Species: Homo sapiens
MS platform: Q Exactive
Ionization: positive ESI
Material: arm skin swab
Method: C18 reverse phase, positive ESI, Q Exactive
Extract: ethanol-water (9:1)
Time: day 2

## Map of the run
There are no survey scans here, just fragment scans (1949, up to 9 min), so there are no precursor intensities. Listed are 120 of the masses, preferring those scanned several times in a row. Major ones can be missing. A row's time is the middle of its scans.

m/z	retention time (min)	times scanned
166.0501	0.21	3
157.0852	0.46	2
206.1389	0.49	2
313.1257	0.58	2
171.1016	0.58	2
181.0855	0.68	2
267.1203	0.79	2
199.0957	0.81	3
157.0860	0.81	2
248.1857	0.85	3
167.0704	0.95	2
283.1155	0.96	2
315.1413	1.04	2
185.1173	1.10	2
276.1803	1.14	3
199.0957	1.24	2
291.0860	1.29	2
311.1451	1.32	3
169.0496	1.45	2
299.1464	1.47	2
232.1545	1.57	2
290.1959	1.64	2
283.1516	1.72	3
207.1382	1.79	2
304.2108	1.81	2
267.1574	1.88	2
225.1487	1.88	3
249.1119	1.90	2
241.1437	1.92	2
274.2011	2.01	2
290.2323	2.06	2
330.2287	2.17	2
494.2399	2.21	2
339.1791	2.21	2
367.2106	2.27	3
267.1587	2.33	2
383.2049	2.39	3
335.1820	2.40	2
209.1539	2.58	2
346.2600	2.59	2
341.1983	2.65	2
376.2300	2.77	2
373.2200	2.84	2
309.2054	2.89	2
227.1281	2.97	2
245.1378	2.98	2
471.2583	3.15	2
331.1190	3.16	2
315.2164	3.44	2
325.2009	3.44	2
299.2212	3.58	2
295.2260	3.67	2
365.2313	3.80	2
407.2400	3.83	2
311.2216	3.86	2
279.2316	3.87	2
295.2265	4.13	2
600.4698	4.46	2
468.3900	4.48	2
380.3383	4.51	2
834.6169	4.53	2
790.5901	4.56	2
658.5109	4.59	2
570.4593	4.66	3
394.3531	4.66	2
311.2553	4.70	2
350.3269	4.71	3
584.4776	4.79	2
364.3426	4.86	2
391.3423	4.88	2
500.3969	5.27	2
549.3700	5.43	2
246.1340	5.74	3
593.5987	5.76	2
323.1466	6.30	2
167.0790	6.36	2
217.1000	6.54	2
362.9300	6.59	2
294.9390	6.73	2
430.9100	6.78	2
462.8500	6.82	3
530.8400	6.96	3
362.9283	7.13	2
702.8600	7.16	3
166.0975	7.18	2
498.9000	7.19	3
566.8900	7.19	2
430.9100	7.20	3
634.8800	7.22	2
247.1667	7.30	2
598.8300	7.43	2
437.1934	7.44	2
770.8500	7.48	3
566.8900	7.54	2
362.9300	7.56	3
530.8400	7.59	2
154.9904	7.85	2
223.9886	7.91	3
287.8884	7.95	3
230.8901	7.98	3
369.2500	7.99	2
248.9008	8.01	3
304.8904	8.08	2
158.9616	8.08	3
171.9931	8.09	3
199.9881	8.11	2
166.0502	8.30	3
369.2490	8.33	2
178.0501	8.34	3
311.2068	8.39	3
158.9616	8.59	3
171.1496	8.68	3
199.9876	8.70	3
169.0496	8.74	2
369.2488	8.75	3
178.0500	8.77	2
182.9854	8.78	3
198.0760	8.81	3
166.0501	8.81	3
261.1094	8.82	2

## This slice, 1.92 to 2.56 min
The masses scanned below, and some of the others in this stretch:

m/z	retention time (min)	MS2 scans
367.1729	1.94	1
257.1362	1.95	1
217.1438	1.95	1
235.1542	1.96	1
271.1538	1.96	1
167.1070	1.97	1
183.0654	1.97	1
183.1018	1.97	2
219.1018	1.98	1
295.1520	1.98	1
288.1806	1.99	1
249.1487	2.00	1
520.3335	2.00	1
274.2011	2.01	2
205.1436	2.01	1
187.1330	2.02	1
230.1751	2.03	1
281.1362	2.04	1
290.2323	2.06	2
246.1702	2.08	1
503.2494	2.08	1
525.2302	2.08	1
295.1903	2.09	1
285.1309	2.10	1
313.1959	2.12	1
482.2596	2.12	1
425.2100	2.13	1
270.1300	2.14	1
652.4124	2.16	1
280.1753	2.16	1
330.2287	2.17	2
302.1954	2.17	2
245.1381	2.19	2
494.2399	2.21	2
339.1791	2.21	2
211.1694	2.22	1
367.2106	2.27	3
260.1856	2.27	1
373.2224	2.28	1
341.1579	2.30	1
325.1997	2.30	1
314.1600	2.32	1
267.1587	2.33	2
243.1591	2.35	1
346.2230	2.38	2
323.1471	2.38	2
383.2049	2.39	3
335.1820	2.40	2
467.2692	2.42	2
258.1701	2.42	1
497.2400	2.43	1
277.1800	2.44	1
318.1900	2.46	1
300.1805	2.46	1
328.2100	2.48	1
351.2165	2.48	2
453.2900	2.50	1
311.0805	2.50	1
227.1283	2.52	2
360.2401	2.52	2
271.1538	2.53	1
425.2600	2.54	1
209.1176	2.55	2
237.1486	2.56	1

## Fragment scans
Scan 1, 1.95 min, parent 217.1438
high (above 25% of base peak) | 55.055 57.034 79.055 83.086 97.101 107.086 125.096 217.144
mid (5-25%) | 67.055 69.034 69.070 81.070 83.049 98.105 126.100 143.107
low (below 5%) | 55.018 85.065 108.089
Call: Composition C11H21O4+; not identified further.
Peaks:
m/z 217.144 C11H21O4+ (precursor)
m/z 143.107 C8H15O2+ (loss of C3H6O2)
m/z 107.086 C8H11+
m/z 97.101 C7H13+ (loss of C4H8O4)
m/z 83.086 C6H11+ (loss of C5H10O4)
m/z 83.049 C5H7O+ (loss of C6H14O3)
m/z 81.070 C6H9+ (loss of C5H12O4)
m/z 79.055 C6H7+
m/z 69.070 C5H9+ (loss of C6H12O4)
m/z 69.034 C4H5O+ (loss of C7H16O3)
m/z 67.055 C5H7+ (loss of C6H14O4)
m/z 57.034 C3H5O+ (loss of C8H16O3)
m/z 55.055 C4H7+ (loss of C7H14O4)
m/z 55.018 C3H3O+ (loss of C8H18O3)

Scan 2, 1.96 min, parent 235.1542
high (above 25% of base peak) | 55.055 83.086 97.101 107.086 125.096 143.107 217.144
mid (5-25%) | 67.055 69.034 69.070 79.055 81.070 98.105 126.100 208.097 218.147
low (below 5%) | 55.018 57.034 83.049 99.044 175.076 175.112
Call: A weak lead: MG 8:0;O, C11H22O5, [M+H]+.
Peaks:
m/z 217.144 C11H21O4+ (loss of H2O)
m/z 143.107 C8H15O2+ (loss of C3H8O3)
m/z 107.086 C8H11+
m/z 97.101 C7H13+ (loss of C4H10O5)
m/z 83.086 C6H11+ (loss of C5H12O5)
m/z 81.070 C6H9+
m/z 79.055 C6H7+
m/z 69.070 C5H9+ (loss of C6H14O5)
m/z 69.034 C4H5O+
m/z 67.055 C5H7+
m/z 57.034 C3H5O+ (loss of C8H18O4)
m/z 55.055 C4H7+ (loss of C7H16O5)

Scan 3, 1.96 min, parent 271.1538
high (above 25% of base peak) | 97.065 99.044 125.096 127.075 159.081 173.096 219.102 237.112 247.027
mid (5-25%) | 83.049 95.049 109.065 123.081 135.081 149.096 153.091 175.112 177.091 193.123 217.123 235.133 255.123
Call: Composition C14H23O5+; not identified further.
Peaks:
m/z 255.123 C13H19O5+ (loss of CH4)
m/z 237.112 C13H17O4+
m/z 235.133 C14H19O3+ (loss of 2 H2O)
m/z 219.102 C13H15O3+
m/z 217.123 C14H17O2+ (loss of 3 H2O)
m/z 193.123 C12H17O2+ (loss of C2H6O3)
m/z 177.091 C11H13O2+
m/z 175.112 C12H15O+
m/z 173.096 C12H13O+
m/z 159.081 C11H11O+
m/z 153.091 C9H13O2+ (loss of C5H10O3)
m/z 149.096 C10H13O+ (loss of C4H10O4)
m/z 127.075 C7H11O2+ (loss of C7H12O3)
m/z 109.065 C7H9O+ (loss of C7H14O4)
m/z 99.044 C5H7O2+ (loss of C9H16O3)
m/z 97.065 C6H9O+ (loss of C8H14O4)
m/z 95.049 C6H7O+ (loss of C8H16O4)
m/z 83.049 C5H7O+ (loss of C9H16O4)

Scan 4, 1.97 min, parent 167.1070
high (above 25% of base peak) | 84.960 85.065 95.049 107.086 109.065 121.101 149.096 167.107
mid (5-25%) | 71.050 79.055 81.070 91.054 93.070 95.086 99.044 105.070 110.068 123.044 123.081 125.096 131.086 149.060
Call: Composition C10H15O2+; not identified further.
Peaks:
m/z 167.107 C10H15O2+ (precursor)
m/z 149.096 C10H13O+ (loss of H2O)
m/z 131.086 C10H11+ (loss of 2 H2O)
m/z 123.044 C7H7O2+ (loss of C3H8)
m/z 109.065 C7H9O+ (loss of C3H6O)
m/z 107.086 C8H11+ (loss of C2H4O2)
m/z 105.070 C8H9+ (loss of C2H6O2)
m/z 99.044 C5H7O2+ (loss of C5H8)
m/z 95.086 C7H11+ (loss of C3H4O2)
m/z 95.049 C6H7O+ (loss of C4H8O)
m/z 93.070 C7H9+ (loss of C3H6O2)
m/z 91.054 C7H7+ (loss of C3H8O2)
m/z 85.065 C5H9O+ (loss of C5H6O)
m/z 81.070 C6H9+ (loss of C4H6O2)
m/z 79.055 C6H7+ (loss of C4H8O2)
m/z 71.050 C4H7O+ (loss of C6H8O)

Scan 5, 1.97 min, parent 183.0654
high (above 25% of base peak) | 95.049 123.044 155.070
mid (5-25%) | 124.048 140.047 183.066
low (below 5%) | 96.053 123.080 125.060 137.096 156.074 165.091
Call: C9H11O4+; most likely C9H10O4 as [M+H]+. No structure assigned.
Peaks:
m/z 183.066 C9H11O4+ (precursor)
m/z 155.070 C8H11O3+ (loss of CO)
m/z 140.047 C7H8O3+•
m/z 123.044 C7H7O2+ (loss of C2H4O2)
m/z 95.049 C6H7O+ (loss of C3H4O3)
Ranked candidates for C9H10O4 [M+H]+:
Syringaldehyde, COc1cc(C=O)cc(OC)c1O 0.29
5-hydroxy-2,4-dimethoxybenzaldehyde, COc1cc(OC)c(C=O)cc1O 0.03
4-hydroxy-2,5-dimethoxybenzaldehyde, COc1cc(C=O)c(OC)cc1O 0.03
other 0.65

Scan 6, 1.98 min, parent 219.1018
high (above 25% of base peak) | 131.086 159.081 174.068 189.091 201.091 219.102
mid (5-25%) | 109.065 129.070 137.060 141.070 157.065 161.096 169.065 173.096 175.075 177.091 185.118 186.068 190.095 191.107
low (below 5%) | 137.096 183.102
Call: Composition C13H15O3+; not identified further.
Peaks:
m/z 219.102 C13H15O3+ (precursor)
m/z 201.091 C13H13O2+ (loss of H2O)
m/z 191.107 C12H15O2+ (loss of CO)
m/z 189.091 C12H13O2+ (loss of CH2O)
m/z 177.091 C11H13O2+ (loss of C2H2O)
m/z 175.075 C11H11O2+ (loss of C2H4O)
m/z 174.068 C11H10O2+•
m/z 173.096 C12H13O+ (loss of CH2O2)
m/z 169.065 C12H9O+
m/z 161.096 C11H13O+ (loss of C2H2O2)
m/z 159.081 C11H11O+ (loss of C2H4O2)
m/z 157.065 C11H9O+ (loss of C2H6O2)
m/z 141.070 C11H9+ (loss of C2H6O3)
m/z 137.096 C9H13O+ (loss of C4H2O2)
m/z 137.060 C8H9O2+ (loss of C5H6O)
m/z 131.086 C10H11+ (loss of C3H4O3)
m/z 129.070 C10H9+ (loss of C3H6O3)
m/z 109.065 C7H9O+ (loss of C6H6O2)

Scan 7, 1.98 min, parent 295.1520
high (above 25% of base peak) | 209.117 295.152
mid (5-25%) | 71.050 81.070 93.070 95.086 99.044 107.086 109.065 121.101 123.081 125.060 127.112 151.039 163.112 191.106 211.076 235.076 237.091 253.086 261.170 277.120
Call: Composition C14H24NaO5+; not identified further. This ion alone may not settle the call.
Peaks:
m/z 295.152 C14H24NaO5+ (precursor)
m/z 209.117 C12H17O3+
m/z 191.106 C12H15O2+
m/z 163.112 C11H15O+
m/z 151.039 C8H7O3+
m/z 127.112 C8H15O+ (loss of C6H9NaO4)
m/z 125.060 C7H9O2+ (loss of C7H15NaO3)
m/z 109.065 C7H9O+ (loss of C7H15NaO4)
m/z 107.086 C8H11+ (loss of C6H13NaO5)
m/z 99.044 C5H7O2+ (loss of C9H17NaO3)
m/z 95.086 C7H11+
m/z 93.070 C7H9+
m/z 81.070 C6H9+
m/z 71.050 C4H7O+

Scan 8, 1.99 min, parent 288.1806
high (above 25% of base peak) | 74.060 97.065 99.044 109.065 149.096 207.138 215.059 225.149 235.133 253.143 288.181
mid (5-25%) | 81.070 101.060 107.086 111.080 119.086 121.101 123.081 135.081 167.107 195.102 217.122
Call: Composition C14H26NO5+; not identified further.
Peaks:
m/z 288.181 C14H26NO5+ (precursor)
m/z 253.143 C14H21O4+ (loss of H2O + NH3)
m/z 235.133 C14H19O3+ (loss of 2 H2O + NH3)
m/z 225.149 C13H21O3+ (loss of CH5NO2)
m/z 217.122 C14H17O2+
m/z 207.138 C13H19O2+
m/z 195.102 C11H15O3+
m/z 167.107 C10H15O2+ (loss of C4H11NO3)
m/z 149.096 C10H13O+
m/z 119.086 C9H11+
m/z 111.080 C7H11O+ (loss of C7H15NO4)
m/z 109.065 C7H9O+ (loss of C7H17NO4)
m/z 107.086 C8H11+ (loss of C6H15NO5)
m/z 101.060 C5H9O2+ (loss of C9H17NO3)
m/z 99.044 C5H7O2+ (loss of C9H19NO3)
m/z 97.065 C6H9O+ (loss of C8H17NO4)
m/z 81.070 C6H9+

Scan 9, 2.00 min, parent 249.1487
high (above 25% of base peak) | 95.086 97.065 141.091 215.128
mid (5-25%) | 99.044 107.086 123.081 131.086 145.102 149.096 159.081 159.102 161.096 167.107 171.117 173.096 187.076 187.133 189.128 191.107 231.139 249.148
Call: Composition C15H21O3+; not identified further.
Peaks:
m/z 249.148 C15H21O3+ (precursor)
m/z 231.139 C15H19O2+ (loss of H2O)
m/z 191.107 C12H15O2+ (loss of C3H6O)
m/z 189.128 C13H17O+ (loss of C2H4O2)
m/z 187.076 C12H11O2+
m/z 173.096 C12H13O+ (loss of C3H8O2)
m/z 171.117 C13H15+ (loss of C2H6O3)
m/z 167.107 C10H15O2+ (loss of C5H6O)
m/z 161.096 C11H13O+ (loss of C4H8O2)
m/z 159.102 C8H15O3+ (loss of C7H6)
m/z 159.081 C11H11O+ (loss of C4H10O2)
m/z 149.096 C10H13O+ (loss of C5H8O2)
m/z 145.102 C11H13+ (loss of C4H8O3)
m/z 141.091 C8H13O2+ (loss of C7H8O)
m/z 131.086 C10H11+ (loss of C5H10O3)
m/z 107.086 C8H11+ (loss of C7H10O3)
m/z 99.044 C5H7O2+ (loss of C10H14O)
m/z 97.065 C6H9O+ (loss of C9H12O2)
m/z 95.086 C7H11+ (loss of C8H10O3)

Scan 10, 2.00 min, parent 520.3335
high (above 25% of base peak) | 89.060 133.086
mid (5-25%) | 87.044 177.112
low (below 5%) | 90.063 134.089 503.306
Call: Putatively undecaethylene glycol (C22H46O12, [M+NH4]+): OCCOCCOCCOCCOCCOCCOCCOCCOCCOCCOCCO. (Organic oxygen compounds / Organooxygen compounds).
Peaks:
m/z 503.306 C22H47O12+ (loss of NH3)
m/z 177.112 C8H17O4+ (*CCOCCOCCOCCO)
m/z 133.086 C6H13O3+ (*CCOCCOCCO)
m/z 89.060 C4H9O2+ (*CCOCCO)
m/z 87.044 C4H7O2+

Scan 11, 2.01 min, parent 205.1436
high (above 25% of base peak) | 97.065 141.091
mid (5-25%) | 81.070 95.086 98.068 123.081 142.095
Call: C10H21O4+; most likely C10H20O4 as [M+H]+. No structure assigned.
Peaks:
m/z 141.091 C8H13O2+
m/z 97.065 C6H9O+
m/z 95.086 C7H11+
m/z 81.070 C6H9+

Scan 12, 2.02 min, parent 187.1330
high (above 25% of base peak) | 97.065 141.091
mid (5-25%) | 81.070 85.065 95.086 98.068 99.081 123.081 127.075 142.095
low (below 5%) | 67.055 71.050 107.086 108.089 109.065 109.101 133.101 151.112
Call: Appears at about the same time as scan 11, and together they fit one molecule, C10H20O4, as [M+H]+ there and [M+H-H2O]+ here. The ion is then C10H19O3+.
Peaks:
m/z 141.091 C8H13O2+ (loss of C2H6O)
m/z 133.101 C10H13+ (loss of 3 H2O)
m/z 127.075 C7H11O2+ (loss of C3H8O)
m/z 99.081 C6H11O+ (loss of C4H8O2)
m/z 97.065 C6H9O+ (loss of C4H10O2)
m/z 95.086 C7H11+ (loss of C3H8O3)
m/z 85.065 C5H9O+ (loss of C5H10O2)
m/z 81.070 C6H9+ (loss of C4H10O3)
m/z 71.050 C4H7O+ (loss of C6H12O2)
m/z 67.055 C5H7+ (loss of C5H12O3)
Ranked candidates for C10H18O3 [M+H]+:
ethyl 3-(oxan-3-yl)propanoate, CCOC(=O)CCC1CCCOC1 0.09
ethyl 2-(2-methyloxan-4-yl)acetate, CCOC(=O)CC1CCOC(C)C1 0.04
other 0.87

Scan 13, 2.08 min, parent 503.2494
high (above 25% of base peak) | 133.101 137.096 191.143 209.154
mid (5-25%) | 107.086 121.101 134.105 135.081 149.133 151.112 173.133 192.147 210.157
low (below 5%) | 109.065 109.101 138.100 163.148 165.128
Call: Composition C24H39O11+; not identified further. Class: Fatty Acyls.
Peaks:
m/z 209.154 C13H21O2+
m/z 191.143 C13H19O+
m/z 173.133 C13H17+
m/z 165.128 C11H17O+
m/z 163.148 C12H19+
m/z 151.112 C10H15O+
m/z 149.133 C11H17+
m/z 137.096 C9H13O+
m/z 133.101 C10H13+
m/z 107.086 C8H11+

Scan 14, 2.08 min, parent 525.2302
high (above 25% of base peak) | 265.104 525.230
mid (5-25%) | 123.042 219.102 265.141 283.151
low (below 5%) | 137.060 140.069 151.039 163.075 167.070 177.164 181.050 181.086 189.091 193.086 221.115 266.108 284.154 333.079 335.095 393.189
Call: C24H38NaO11+; most likely C24H38O11 as [M+Na]+. No structure assigned.
Peaks:
m/z 525.230 C24H38NaO11+ (precursor)
m/z 393.189 C19H30NaO7+ (loss of C5H8O4)
m/z 333.079 C11H18NaO10+ (loss of C13H20O)
m/z 283.151 C13H24NaO5+
m/z 265.141 C13H22NaO4+
m/z 265.104 C12H18NaO5+
m/z 221.115 C11H18NaO3+
m/z 219.102 C13H15O3+
m/z 193.086 C11H13O3+
m/z 189.091 C12H13O2+
m/z 181.086 C10H13O3+
m/z 181.050 C9H9O4+
m/z 177.164 C13H21+
m/z 167.070 C9H11O3+
m/z 163.075 C10H11O2+
m/z 151.039 C8H7O3+
m/z 137.060 C8H9O2+
m/z 123.042 C5H8NaO2+
Ranked candidates for C24H38O11 [M+Na]+:
Eriojaposide A, CC1=CC(=O)CC(C)(C)C1C=CC(C)OC1OC(COC2OCC(O)C(O)C2O)C(O)C(O)C1O 0.07
CC(=O)C=CC1=C(C)CC(OC2OC(COC3OCC(O)(CO)C3O)C(O)C(O)C2O)CC1(C)C 0.03
other 0.90

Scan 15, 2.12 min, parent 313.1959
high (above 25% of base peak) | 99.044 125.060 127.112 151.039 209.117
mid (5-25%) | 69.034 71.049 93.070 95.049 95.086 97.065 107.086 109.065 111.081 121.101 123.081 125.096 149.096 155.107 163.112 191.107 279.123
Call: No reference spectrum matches. Formula: undetermined. Fragments with one fitting formula: 107.086 C8H11+, 95.086 C7H11+, 93.070 C7H9+.

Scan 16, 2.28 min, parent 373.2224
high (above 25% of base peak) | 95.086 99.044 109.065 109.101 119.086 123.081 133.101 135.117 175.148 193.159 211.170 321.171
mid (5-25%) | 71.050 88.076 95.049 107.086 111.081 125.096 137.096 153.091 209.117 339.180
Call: C19H33O7+; most likely C19H32O7 as [M+H]+. No structure assigned.
Peaks:
m/z 339.180 C18H27O6+
m/z 321.171 C18H25O5+
m/z 211.170 C13H23O2+ (loss of C6H10O5)
m/z 209.117 C12H17O3+ (loss of C7H16O4)
m/z 193.159 C13H21O+ (loss of C6H12O6)
m/z 175.148 C13H19+ (loss of C6H14O7)
m/z 153.091 C9H13O2+
m/z 137.096 C9H13O+
m/z 135.117 C10H15+
m/z 133.101 C10H13+
m/z 119.086 C9H11+
m/z 111.081 C7H11O+
m/z 109.101 C8H13+
m/z 109.065 C7H9O+
m/z 107.086 C8H11+
m/z 99.044 C5H7O2+
m/z 95.086 C7H11+
m/z 95.049 C6H7O+
m/z 71.050 C4H7O+

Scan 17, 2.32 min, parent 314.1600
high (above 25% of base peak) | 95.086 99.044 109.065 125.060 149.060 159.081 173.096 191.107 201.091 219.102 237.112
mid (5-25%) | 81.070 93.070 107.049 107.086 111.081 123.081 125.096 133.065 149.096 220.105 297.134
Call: Composition C15H24NO6+; not identified further.
Peaks:
m/z 297.134 C15H21O6+ (loss of NH3)
m/z 237.112 C13H17O4+ (loss of C2H7NO2)
m/z 219.102 C13H15O3+
m/z 201.091 C13H13O2+
m/z 191.107 C12H15O2+ (loss of C3H9NO4)
m/z 173.096 C12H13O+
m/z 159.081 C11H11O+
m/z 149.096 C10H13O+ (loss of C5H11NO5)
m/z 149.060 C9H9O2+ (loss of C6H15NO4)
m/z 133.065 C9H9O+ (loss of C6H15NO5)
m/z 125.060 C7H9O2+ (loss of C8H15NO4)
m/z 111.081 C7H11O+
m/z 109.065 C7H9O+
m/z 107.086 C8H11+
m/z 107.049 C7H7O+
m/z 99.044 C5H7O2+
m/z 95.086 C7H11+
m/z 93.070 C7H9+
m/z 81.070 C6H9+

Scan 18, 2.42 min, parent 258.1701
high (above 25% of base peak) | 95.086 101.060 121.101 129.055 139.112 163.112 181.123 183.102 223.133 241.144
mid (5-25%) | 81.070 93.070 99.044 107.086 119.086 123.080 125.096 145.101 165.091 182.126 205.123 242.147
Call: Composition C13H24NO4+; not identified further.
Peaks:
m/z 241.144 C13H21O4+ (loss of NH3)
m/z 223.133 C13H19O3+ (loss of H2O + NH3)
m/z 205.123 C13H17O2+ (loss of 2 H2O + NH3)
m/z 183.102 C10H15O3+ (loss of C3H9NO)
m/z 181.123 C11H17O2+ (loss of C2H7NO2)
m/z 165.091 C10H13O2+
m/z 163.112 C11H15O+
m/z 145.101 C11H13+
m/z 139.112 C9H15O+ (loss of C4H9NO3)
m/z 129.055 C6H9O3+ (loss of C7H15NO)
m/z 119.086 C9H11+
m/z 107.086 C8H11+ (loss of C5H13NO4)
m/z 101.060 C5H9O2+ (loss of C8H15NO2)
m/z 99.044 C5H7O2+ (loss of C8H17NO2)
m/z 95.086 C7H11+ (loss of C6H13NO4)
m/z 93.070 C7H9+ (loss of C6H15NO4)
m/z 81.070 C6H9+ (loss of C7H15NO4)

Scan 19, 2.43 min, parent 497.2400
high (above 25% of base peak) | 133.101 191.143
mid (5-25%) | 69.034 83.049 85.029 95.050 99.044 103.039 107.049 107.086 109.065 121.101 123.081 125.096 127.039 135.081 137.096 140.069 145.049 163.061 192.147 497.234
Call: Composition C25H37O10+; not identified further. Class: Fatty Acyls.
Peaks:
m/z 497.234 C25H37O10+ (precursor)
m/z 191.143 C13H19O+
m/z 163.061 C6H11O5+
m/z 145.049 C6H9O4+
m/z 137.096 C9H13O+
m/z 133.101 C10H13+
m/z 127.039 C6H7O3+
m/z 109.065 C7H9O+
m/z 107.086 C8H11+
m/z 107.049 C7H7O+
m/z 103.039 C4H7O3+
m/z 99.044 C5H7O2+
m/z 95.050 C6H7O+
m/z 85.029 C4H5O2+
m/z 83.049 C5H7O+
m/z 69.034 C4H5O+

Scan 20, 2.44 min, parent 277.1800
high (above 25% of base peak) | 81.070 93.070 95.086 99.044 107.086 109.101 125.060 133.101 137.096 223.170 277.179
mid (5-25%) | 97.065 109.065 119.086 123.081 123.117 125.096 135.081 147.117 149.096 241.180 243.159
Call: Composition C17H25O3+; not identified further.
Peaks:
m/z 277.179 C17H25O3+ (precursor)
m/z 223.170 C14H23O2+ (loss of C3H2O)
m/z 149.096 C10H13O+ (loss of C7H12O2)
m/z 147.117 C11H15+ (loss of C6H10O3)
m/z 137.096 C9H13O+ (loss of C8H12O2)
m/z 133.101 C10H13+ (loss of C7H12O3)
m/z 125.060 C7H9O2+ (loss of C10H16O)
m/z 123.117 C9H15+ (loss of C8H10O3)
m/z 119.086 C9H11+ (loss of C8H14O3)
m/z 109.101 C8H13+ (loss of C9H12O3)
m/z 109.065 C7H9O+ (loss of C10H16O2)
m/z 107.086 C8H11+ (loss of C9H14O3)
m/z 99.044 C5H7O2+ (loss of C12H18O)
m/z 97.065 C6H9O+ (loss of C11H16O2)
m/z 95.086 C7H11+ (loss of C10H14O3)
m/z 93.070 C7H9+ (loss of C10H16O3)
m/z 81.070 C6H9+ (loss of C11H16O3)

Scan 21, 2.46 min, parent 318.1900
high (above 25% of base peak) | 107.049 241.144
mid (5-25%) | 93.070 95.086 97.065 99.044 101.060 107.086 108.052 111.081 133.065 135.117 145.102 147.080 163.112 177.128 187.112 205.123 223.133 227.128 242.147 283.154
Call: C15H28NO6+; most likely C15H24O6 as [M+NH4]+. No structure assigned.
Peaks:
m/z 283.154 C15H23O5+ (loss of H2O + NH3)
m/z 241.144 C13H21O4+ (loss of C2H7NO2)
m/z 227.128 C12H19O4+ (loss of C3H9NO2)
m/z 223.133 C13H19O3+
m/z 205.123 C13H17O2+
m/z 187.112 C13H15O+
m/z 177.128 C12H17O+
m/z 163.112 C11H15O+
m/z 147.080 C10H11O+
m/z 145.102 C11H13+
m/z 135.117 C10H15+ (loss of C5H13NO6)
m/z 133.065 C9H9O+
m/z 111.081 C7H11O+
m/z 107.086 C8H11+
m/z 107.049 C7H7O+
m/z 101.060 C5H9O2+
m/z 99.044 C5H7O2+
m/z 97.065 C6H9O+
m/z 95.086 C7H11+
m/z 93.070 C7H9+

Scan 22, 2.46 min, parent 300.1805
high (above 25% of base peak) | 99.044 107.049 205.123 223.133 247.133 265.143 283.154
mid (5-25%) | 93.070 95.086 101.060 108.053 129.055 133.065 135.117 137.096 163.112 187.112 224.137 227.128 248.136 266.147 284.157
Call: C15H26NO5+; most likely C15H22O5 as [M+NH4]+. No structure assigned.
Peaks:
m/z 283.154 C15H23O5+ (loss of NH3)
m/z 265.143 C15H21O4+ (loss of H2O + NH3)
m/z 247.133 C15H19O3+ (loss of 2 H2O + NH3)
m/z 227.128 C12H19O4+ (loss of C3H7NO)
m/z 223.133 C13H19O3+ (loss of C2H7NO2)
m/z 205.123 C13H17O2+
m/z 187.112 C13H15O+
m/z 163.112 C11H15O+ (loss of C4H11NO4)
m/z 137.096 C9H13O+ (loss of C6H13NO4)
m/z 135.117 C10H15+ (loss of C5H11NO5)
m/z 133.065 C9H9O+
m/z 129.055 C6H9O3+ (loss of C9H17NO2)
m/z 107.049 C7H7O+ (loss of C8H19NO4)
m/z 101.060 C5H9O2+ (loss of C10H17NO3)
m/z 99.044 C5H7O2+
m/z 95.086 C7H11+
m/z 93.070 C7H9+
Ranked candidates for C15H22O5 [M+NH4]+:
artemisinin, CC1CCC2C(C)C(=O)OC3OC4(C)CCC1C32OO4 0.08
Pleurospiroketal A, C=C1C2CCC(C)(O)C(O)C2OC12OC(C)(C)CC2=O 0.04
4,4-bis(2-oxopropyl)nonane-2,5,8-trione, CC(=O)CCC(=O)C(CC(C)=O)(CC(C)=O)CC(C)=O 0.04
C=C1C(=O)OC(CC(C)=O)C1CC(=O)C(C)CCCO 0.03
other 0.81

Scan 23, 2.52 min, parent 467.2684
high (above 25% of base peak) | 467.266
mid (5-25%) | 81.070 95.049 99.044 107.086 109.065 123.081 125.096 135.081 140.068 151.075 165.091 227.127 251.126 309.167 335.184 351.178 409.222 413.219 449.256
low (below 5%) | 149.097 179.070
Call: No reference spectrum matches. Formula candidates: C23H39N4O4S+ 0.12. Losses from the precursor: H2O to 449.256. Fragments with one fitting formula: 107.086 C8H11+, 81.070 C6H9+.

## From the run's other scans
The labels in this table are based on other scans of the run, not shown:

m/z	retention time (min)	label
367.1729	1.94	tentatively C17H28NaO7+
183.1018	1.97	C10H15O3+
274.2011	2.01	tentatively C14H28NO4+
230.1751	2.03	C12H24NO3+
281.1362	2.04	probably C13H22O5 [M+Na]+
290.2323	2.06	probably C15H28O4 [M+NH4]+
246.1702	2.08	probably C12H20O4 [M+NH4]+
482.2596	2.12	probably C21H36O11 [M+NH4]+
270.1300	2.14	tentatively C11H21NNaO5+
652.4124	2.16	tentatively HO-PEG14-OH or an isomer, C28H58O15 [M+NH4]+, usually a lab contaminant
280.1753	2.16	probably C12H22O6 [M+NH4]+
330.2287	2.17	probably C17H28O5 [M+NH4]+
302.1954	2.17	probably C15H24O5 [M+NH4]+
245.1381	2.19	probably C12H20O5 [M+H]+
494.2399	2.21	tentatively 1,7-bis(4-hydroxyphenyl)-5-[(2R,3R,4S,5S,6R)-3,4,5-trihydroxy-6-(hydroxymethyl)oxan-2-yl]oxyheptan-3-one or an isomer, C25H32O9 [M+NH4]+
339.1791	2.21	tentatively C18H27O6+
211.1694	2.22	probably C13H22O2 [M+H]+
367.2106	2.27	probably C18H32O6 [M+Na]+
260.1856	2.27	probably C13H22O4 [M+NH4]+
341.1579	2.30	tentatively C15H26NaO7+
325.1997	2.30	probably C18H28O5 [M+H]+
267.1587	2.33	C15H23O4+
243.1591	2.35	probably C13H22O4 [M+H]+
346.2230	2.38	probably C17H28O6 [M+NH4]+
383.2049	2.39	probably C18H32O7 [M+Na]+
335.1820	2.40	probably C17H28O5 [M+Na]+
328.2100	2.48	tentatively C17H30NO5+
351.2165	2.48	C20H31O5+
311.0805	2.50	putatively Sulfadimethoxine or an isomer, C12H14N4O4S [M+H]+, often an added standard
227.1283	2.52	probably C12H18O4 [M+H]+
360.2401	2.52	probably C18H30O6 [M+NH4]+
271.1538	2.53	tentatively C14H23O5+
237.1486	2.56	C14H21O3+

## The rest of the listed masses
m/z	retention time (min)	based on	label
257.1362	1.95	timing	probably [M+Na]+ of the molecule that gives 235.1542 (tentatively MG 8:0;O)
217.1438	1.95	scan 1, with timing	probably [M+H-H2O]+ of the molecule that gives 235.1542 (tentatively MG 8:0;O)
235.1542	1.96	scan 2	tentatively MG 8:0;O, C11H22O5 [M+H]+
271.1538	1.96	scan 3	C14H23O5+
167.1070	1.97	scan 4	C10H15O2+
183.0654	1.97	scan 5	probably C9H10O4 [M+H]+
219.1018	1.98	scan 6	C13H15O3+
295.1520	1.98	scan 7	probably C14H24NaO5+
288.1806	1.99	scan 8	C14H26NO5+
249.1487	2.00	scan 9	C15H21O3+
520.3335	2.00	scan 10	putatively undecaethylene glycol, C22H46O12 [M+NH4]+, usually a lab contaminant
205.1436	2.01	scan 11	probably C10H20O4 [M+H]+
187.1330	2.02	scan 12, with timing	probably [M+H-H2O]+ of the molecule that gives 205.1436 (C10H20O4)
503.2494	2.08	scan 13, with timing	probably [M+H]+ of the molecule that gives 525.2302 (C24H38O11)
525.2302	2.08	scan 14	probably C24H38O11 [M+Na]+
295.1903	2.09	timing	probably [M+H-H2O]+ of the molecule that gives 330.2287 (C17H28O5)
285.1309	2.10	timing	probably [M+Na]+ of the molecule that gives 280.1753 (C12H22O6)
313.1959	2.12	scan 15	unknown
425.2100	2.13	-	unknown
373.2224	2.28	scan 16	probably C19H32O7 [M+H]+
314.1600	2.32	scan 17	C15H24NO6+
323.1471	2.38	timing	probably [M+Na]+ of the molecule that gives 318.1900 (C15H24O6)
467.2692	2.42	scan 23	unknown
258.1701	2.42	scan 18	C13H24NO4+
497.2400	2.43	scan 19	C25H37O10+
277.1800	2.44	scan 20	C17H25O3+
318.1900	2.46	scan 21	probably C15H24O6 [M+NH4]+
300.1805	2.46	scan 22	probably C15H22O5 [M+NH4]+
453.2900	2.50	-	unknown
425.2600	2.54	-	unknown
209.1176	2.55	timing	probably [M+H-H2O]+ of the molecule that gives 227.1283 (C12H18O4)

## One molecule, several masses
- At 1.96 min, 3 masses probably come from one molecule, tentatively MG 8:0;O (C11H22O5): 235.1542 [M+H]+, 257.1362 [M+Na]+ and 217.1438 [M+H-H2O]+.
- At 2.01 min, 2 masses probably come from one molecule, C10H20O4: 205.1436 [M+H]+ and 187.1330 [M+H-H2O]+.
- At 2.08 min, 2 masses probably come from one molecule, C24H38O11: 525.2302 [M+Na]+ and 503.2494 [M+H]+.
- At 2.16 min, 2 masses probably come from one molecule, C12H22O6: 280.1753 [M+NH4]+ and 285.1309 [M+Na]+.
- At 2.17 min, 2 masses probably come from one molecule, C17H28O5: 330.2287 [M+NH4]+ and 295.1903 [M+H-H2O]+.
- At 2.46 min, 2 masses probably come from one molecule, C15H24O6: 318.1900 [M+NH4]+ and 323.1471 [M+Na]+.
- At 2.52 min, 2 masses probably come from one molecule, C12H18O4: 227.1283 [M+H]+ and 209.1176 [M+H-H2O]+.